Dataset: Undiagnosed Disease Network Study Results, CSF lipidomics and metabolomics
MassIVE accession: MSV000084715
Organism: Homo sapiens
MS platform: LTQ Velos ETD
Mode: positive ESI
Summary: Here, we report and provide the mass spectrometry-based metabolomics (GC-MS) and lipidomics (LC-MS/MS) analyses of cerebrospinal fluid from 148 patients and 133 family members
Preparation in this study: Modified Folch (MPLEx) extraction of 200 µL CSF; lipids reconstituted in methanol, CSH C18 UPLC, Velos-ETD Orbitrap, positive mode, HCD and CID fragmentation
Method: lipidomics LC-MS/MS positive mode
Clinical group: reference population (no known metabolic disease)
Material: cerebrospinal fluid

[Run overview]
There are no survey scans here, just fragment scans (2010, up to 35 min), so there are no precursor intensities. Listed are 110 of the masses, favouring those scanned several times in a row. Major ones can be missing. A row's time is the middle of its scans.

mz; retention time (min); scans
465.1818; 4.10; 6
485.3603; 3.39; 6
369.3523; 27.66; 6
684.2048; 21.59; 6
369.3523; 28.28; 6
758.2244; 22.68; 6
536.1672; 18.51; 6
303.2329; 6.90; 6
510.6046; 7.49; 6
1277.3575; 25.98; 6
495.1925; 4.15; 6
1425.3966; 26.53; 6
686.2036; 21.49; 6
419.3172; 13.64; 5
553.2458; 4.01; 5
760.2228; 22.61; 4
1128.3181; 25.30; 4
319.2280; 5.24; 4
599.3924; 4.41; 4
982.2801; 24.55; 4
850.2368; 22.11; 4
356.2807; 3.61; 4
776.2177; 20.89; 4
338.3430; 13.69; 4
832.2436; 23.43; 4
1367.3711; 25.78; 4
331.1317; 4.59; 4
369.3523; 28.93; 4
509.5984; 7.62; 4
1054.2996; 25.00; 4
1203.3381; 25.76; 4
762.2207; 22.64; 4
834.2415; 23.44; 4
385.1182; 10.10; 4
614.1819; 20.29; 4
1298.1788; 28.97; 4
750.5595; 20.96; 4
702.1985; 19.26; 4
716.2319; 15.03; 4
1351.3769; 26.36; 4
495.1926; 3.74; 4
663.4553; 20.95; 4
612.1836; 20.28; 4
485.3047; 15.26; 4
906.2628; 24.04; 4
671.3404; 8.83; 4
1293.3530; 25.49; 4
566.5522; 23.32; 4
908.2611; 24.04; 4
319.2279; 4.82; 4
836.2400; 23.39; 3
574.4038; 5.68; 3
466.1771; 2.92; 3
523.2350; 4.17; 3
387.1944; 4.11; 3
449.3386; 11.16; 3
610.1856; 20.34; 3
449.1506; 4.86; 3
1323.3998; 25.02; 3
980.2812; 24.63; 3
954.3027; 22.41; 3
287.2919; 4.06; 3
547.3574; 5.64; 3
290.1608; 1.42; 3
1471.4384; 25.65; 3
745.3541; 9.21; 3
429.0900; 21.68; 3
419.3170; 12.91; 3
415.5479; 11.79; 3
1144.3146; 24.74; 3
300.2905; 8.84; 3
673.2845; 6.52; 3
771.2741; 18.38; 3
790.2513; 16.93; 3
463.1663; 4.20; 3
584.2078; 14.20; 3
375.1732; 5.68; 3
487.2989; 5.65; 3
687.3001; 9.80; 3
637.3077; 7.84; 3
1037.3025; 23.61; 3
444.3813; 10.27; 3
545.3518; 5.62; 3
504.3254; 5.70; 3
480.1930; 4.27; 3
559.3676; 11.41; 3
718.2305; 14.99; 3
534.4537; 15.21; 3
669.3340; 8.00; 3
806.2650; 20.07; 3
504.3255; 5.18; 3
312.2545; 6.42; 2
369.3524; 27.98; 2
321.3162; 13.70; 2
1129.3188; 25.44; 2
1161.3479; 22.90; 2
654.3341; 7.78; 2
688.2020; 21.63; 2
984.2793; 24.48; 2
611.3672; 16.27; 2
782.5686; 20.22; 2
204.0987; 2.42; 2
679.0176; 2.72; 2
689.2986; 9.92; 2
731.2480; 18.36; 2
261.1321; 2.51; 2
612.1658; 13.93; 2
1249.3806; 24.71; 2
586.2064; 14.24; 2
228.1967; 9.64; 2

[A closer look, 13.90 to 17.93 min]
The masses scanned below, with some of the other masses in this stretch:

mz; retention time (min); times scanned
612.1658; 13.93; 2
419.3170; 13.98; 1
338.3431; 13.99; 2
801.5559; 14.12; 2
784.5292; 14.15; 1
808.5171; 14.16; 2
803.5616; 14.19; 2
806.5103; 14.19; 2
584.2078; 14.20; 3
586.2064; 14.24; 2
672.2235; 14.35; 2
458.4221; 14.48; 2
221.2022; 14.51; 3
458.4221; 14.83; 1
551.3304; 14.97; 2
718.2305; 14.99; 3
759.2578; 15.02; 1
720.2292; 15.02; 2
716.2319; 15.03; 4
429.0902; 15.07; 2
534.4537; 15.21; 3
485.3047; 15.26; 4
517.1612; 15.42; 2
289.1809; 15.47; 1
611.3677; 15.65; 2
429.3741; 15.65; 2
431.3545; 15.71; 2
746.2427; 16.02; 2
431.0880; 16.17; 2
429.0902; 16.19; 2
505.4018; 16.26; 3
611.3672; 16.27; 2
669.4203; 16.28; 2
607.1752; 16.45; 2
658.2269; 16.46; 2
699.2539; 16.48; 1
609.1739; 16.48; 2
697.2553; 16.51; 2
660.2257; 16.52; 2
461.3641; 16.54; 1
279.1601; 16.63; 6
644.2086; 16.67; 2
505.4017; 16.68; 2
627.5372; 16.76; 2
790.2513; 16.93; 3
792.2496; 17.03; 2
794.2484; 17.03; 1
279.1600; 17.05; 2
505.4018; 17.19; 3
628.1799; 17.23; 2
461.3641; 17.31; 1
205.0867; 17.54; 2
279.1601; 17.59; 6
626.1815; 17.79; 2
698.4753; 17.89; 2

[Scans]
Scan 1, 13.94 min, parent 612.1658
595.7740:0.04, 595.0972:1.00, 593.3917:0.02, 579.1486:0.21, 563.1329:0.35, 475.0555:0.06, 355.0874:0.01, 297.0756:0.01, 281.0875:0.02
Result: Likely siloxane background ion. A better scan would help confirm this.

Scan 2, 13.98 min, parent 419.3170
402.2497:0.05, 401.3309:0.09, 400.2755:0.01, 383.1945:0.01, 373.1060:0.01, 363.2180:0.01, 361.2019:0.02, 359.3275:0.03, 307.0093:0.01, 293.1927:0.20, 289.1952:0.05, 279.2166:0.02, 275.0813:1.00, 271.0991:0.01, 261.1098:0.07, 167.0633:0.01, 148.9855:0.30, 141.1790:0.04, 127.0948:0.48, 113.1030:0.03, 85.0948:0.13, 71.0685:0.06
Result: Ion formula probably C26H43O4+. A better scan would help confirm this. Some main peaks are unassigned, so the spectrum may be mixed.

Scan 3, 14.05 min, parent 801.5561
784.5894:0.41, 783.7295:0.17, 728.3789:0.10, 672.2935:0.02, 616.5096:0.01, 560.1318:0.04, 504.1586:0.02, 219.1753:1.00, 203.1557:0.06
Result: Tentatively Irganox 3114, CC(C)(C)c1cc(Cn2c(=O)n(Cc3cc(C(C)(C)C)c(O)c(C(C)(C)C)c3)c(=O)n(Cc3cc(C(C)(C)C)c(O)c(C(C)(C)C)c3)c2=O)cc(C(C)(C)C)c1O (C48H69N3O6, [M+NH4]+). A better scan would help confirm this.
Peaks:
  219.1753 C15H23O+
Possible structures for C48H69N3O6 [M+NH4]+ (probability):
  Irganox 3114, CC(C)(C)c1cc(Cn2c(=O)n(Cc3cc(C(C)(C)C)c(O)c(C(C)(C)C)c3)c(=O)n(Cc3cc(C(C)(C)C)c(O)c(C(C)(C)C)c3)c2=O)cc(C(C)(C)C)c1O 0.53
  other 0.47

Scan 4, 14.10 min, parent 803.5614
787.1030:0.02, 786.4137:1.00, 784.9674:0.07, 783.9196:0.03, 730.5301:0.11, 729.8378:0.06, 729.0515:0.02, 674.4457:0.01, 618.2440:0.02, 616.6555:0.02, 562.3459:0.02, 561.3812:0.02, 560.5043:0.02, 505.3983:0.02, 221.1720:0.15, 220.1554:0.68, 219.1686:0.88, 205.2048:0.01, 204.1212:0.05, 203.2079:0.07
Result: Ion formula probably C48H73N4O6+. What was isolated is the M+2 isotope of that ion.

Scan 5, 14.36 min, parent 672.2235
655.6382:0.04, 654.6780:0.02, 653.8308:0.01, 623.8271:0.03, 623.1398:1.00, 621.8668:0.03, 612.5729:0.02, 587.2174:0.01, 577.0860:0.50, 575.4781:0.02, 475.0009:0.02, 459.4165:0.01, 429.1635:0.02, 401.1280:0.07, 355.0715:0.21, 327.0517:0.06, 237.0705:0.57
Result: Likely siloxane background ion. A better scan would help confirm this.

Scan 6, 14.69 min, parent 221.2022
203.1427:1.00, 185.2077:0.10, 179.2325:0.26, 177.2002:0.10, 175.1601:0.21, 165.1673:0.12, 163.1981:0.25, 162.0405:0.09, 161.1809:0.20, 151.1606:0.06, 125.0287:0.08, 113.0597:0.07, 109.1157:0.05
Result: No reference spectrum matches. No formula scored well. Mass differences fit C2H6O to 175.1601, C2H4O2 to 161.1809.

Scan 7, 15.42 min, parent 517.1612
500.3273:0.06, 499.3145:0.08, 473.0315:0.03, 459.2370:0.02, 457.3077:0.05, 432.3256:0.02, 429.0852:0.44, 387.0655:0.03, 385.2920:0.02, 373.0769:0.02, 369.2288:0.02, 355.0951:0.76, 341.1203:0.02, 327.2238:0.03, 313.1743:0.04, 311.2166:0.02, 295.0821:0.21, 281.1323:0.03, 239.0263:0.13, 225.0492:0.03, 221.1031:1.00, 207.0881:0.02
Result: Likely siloxane background ion. A better scan would help confirm this.

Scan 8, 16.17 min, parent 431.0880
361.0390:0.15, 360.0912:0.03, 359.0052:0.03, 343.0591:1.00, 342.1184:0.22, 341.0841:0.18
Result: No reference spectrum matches. Tentative formulas, best first: C15H19N4O9S+ 0.31.

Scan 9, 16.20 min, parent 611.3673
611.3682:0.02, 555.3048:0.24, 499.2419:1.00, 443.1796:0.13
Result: Ion formula probably C40H52O3P+. Class: Benzene and substituted derivatives.
Peaks:
  443.1796 C28H28O3P+
  499.2419 C32H36O3P+
  555.3048 C36H44O3P+
  611.3682 C40H52O3P+ (precursor)
Possible structures for C40H51O3P [M+H]+ (probability):
  CC(C)(C)c1ccc(OP(Oc2ccc(-c3ccccc3)cc2)Oc2ccc(C(C)(C)C)cc2C(C)(C)C)c(C(C)(C)C)c1 (in silico) 0.10
  other 0.90

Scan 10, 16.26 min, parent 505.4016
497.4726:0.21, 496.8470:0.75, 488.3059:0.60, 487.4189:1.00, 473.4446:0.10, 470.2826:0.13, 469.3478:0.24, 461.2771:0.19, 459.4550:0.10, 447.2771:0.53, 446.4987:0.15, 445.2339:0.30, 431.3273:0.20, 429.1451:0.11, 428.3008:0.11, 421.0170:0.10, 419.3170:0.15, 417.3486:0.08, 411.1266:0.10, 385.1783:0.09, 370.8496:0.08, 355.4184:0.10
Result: Ion formula probably C30H53N2O4+. A better scan would help confirm this.

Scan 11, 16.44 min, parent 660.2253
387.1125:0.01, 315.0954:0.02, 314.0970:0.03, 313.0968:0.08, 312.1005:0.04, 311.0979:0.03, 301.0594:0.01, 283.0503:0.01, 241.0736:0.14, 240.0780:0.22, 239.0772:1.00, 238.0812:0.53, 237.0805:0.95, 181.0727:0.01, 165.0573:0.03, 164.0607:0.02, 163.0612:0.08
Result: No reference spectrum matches. Tentative formulas, best first: C23H44NNaO17P+ 0.08.

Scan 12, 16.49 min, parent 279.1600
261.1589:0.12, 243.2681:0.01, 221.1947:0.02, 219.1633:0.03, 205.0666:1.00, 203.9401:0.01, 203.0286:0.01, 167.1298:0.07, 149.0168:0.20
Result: Composition C16H23O4+; not identified further. A better scan would help confirm this. Some main peaks are unassigned, so the spectrum may be mixed.

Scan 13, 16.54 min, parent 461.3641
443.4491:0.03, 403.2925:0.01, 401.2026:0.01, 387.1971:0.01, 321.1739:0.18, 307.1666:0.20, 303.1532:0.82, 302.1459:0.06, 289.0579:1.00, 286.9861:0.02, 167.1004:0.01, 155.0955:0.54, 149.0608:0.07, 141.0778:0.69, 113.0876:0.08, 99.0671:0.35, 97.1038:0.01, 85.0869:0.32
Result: Ion formula probably C29H49O4+. A better scan would help confirm this. Some main peaks are unassigned, so the spectrum may be mixed.

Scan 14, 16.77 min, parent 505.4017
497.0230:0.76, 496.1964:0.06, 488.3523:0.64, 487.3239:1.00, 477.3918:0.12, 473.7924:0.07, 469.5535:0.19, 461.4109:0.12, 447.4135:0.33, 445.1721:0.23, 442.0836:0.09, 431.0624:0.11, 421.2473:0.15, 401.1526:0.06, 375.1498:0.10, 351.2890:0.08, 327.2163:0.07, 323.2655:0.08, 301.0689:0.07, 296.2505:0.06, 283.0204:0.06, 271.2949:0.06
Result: Ion formula probably C30H53N2O4+. A better scan would help confirm this. Some main peaks are unassigned, so the spectrum may be mixed.

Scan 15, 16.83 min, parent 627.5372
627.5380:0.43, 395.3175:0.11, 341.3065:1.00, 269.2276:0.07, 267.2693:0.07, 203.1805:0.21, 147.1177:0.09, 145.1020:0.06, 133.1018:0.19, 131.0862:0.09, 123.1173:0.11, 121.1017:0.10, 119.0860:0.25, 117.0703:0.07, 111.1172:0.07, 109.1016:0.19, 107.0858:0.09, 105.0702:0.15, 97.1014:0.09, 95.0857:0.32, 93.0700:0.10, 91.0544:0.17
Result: Ion formula probably C41H71O4+.
Peaks:
  91.0544 C7H7+
  93.0700 C7H9+
  95.0857 C7H11+
  97.1014 C7H13+
  105.0702 C8H9+
  107.0858 C8H11+
  109.1016 C8H13+
  111.1172 C8H15+
  117.0703 C9H9+
  119.0860 C9H11+
  121.1017 C9H13+
  123.1173 C9H15+
  131.0862 C10H11+
  133.1018 C10H13+
  145.1020 C11H13+
  147.1177 C11H15+
  203.1805 C15H23+
  267.2693 C18H35O+
  269.2276 C20H29+
  341.3065 C21H41O3+
  395.3175 C24H43O4+
  627.5380 C41H71O4+ (precursor)

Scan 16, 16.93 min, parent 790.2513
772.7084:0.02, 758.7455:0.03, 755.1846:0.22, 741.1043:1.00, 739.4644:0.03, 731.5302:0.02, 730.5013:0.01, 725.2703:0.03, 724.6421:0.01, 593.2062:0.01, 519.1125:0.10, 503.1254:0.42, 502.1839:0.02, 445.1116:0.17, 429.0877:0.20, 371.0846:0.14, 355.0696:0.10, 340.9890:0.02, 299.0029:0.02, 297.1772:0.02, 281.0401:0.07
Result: Likely siloxane background ion. A better scan would help confirm this.

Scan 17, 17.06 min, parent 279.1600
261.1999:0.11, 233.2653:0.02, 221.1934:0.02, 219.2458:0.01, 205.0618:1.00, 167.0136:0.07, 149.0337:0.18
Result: Composition C16H23O4+; not identified further. A better scan would help confirm this. Some main peaks are unassigned, so the spectrum may be mixed.

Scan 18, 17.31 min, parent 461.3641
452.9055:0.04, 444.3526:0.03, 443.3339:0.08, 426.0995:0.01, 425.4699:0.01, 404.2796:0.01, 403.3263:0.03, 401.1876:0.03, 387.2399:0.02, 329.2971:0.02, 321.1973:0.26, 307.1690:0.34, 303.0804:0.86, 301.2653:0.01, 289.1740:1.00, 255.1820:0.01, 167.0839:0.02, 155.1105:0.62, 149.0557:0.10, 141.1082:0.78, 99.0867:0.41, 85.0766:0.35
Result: Composition C29H49O4+; not identified further. A better scan would help confirm this. Some main peaks are unassigned, so the spectrum may be mixed.

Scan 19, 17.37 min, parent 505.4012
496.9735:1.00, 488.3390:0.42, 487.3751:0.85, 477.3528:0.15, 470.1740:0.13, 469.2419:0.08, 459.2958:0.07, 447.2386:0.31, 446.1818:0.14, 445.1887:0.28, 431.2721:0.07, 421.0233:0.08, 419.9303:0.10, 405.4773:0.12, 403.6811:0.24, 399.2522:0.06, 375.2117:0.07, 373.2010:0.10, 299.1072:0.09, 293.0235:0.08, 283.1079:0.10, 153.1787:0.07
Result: Ion formula probably C30H53N2O4+. A better scan would help confirm this.

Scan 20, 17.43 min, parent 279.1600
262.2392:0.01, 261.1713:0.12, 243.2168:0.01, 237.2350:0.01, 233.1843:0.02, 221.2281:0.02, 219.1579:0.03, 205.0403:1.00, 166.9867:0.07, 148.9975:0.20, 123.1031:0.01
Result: Composition C16H23O4+; not identified further. A better scan would help confirm this. Some main peaks are unassigned, so the spectrum may be mixed.

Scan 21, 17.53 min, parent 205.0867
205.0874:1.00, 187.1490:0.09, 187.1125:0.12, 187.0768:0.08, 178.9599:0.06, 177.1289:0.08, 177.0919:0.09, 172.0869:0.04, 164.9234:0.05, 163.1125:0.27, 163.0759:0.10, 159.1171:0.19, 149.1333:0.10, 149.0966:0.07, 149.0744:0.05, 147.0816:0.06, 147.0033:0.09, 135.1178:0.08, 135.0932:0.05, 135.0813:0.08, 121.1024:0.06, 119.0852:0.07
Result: Ion formula probably C12H13O3+. A better scan would help confirm this.

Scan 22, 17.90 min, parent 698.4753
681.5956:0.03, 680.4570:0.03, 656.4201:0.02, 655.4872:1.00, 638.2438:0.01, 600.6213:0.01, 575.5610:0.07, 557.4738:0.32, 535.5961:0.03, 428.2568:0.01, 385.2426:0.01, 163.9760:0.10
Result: Composition C36H70NNaO8P+; not identified further. A better scan would help confirm this. Some main peaks are unassigned, so the spectrum may be mixed.

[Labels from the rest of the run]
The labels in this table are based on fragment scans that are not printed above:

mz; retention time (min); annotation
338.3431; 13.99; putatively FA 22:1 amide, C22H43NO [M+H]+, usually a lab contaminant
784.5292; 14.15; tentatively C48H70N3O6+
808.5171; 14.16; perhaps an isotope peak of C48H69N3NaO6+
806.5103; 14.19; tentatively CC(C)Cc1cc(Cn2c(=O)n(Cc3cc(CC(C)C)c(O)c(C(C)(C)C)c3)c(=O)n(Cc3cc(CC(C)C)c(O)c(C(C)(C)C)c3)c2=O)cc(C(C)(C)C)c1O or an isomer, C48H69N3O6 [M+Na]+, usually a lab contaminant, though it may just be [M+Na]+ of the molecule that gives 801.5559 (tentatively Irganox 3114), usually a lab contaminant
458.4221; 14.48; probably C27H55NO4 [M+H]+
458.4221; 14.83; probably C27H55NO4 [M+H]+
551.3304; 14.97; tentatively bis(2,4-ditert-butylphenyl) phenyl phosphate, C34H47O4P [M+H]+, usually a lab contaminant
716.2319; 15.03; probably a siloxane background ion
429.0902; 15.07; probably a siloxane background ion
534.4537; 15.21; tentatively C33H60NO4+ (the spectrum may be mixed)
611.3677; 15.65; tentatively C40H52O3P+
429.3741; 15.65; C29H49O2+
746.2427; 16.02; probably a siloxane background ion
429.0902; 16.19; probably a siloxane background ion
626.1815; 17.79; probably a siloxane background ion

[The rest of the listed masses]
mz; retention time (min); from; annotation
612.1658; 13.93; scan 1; probably a siloxane background ion
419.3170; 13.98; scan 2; tentatively C26H43O4+ (the spectrum may be mixed)
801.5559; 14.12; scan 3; tentatively Irganox 3114, C48H69N3O6 [M+NH4]+, usually a lab contaminant
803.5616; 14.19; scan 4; perhaps an isotope peak of C48H73N4O6+
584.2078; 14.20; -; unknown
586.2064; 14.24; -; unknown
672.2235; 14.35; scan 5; probably a siloxane background ion
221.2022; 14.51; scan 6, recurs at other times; unknown (perhaps background, or a peak's tail)
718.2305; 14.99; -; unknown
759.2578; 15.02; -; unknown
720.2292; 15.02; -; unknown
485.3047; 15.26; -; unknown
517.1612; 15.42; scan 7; probably a siloxane background ion
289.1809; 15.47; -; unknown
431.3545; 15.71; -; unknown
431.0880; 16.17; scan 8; unknown
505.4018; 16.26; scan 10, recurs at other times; tentatively C30H53N2O4+ (perhaps background, or a peak's tail)
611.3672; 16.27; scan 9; tentatively C40H52O3P+
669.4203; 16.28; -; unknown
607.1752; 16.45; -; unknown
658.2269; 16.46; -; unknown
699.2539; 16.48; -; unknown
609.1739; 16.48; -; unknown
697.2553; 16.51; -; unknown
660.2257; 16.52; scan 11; unknown
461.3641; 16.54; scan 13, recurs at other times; tentatively C29H49O4+ (the spectrum may be mixed) (perhaps background, or a peak's tail)
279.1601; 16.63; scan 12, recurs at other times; probably C16H23O4+ (the spectrum may be mixed) (perhaps background, or a peak's tail)
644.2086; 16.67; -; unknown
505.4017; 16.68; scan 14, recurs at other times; tentatively C30H53N2O4+ (the spectrum may be mixed) (perhaps background, or a peak's tail)
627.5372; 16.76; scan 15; tentatively C41H71O4+
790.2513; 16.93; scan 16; probably a siloxane background ion
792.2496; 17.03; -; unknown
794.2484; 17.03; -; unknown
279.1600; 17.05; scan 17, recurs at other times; probably C16H23O4+ (the spectrum may be mixed) (perhaps background, or a peak's tail)
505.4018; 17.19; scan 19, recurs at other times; tentatively C30H53N2O4+ (perhaps background, or a peak's tail)
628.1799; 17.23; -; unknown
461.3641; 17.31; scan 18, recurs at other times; probably C29H49O4+ (the spectrum may be mixed) (perhaps background, or a peak's tail)
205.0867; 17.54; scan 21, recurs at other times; tentatively C12H13O3+ (perhaps background, or a peak's tail)
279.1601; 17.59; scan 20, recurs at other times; probably C16H23O4+ (the spectrum may be mixed) (perhaps background, or a peak's tail)
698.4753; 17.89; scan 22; probably C36H70NNaO8P+ (the spectrum may be mixed)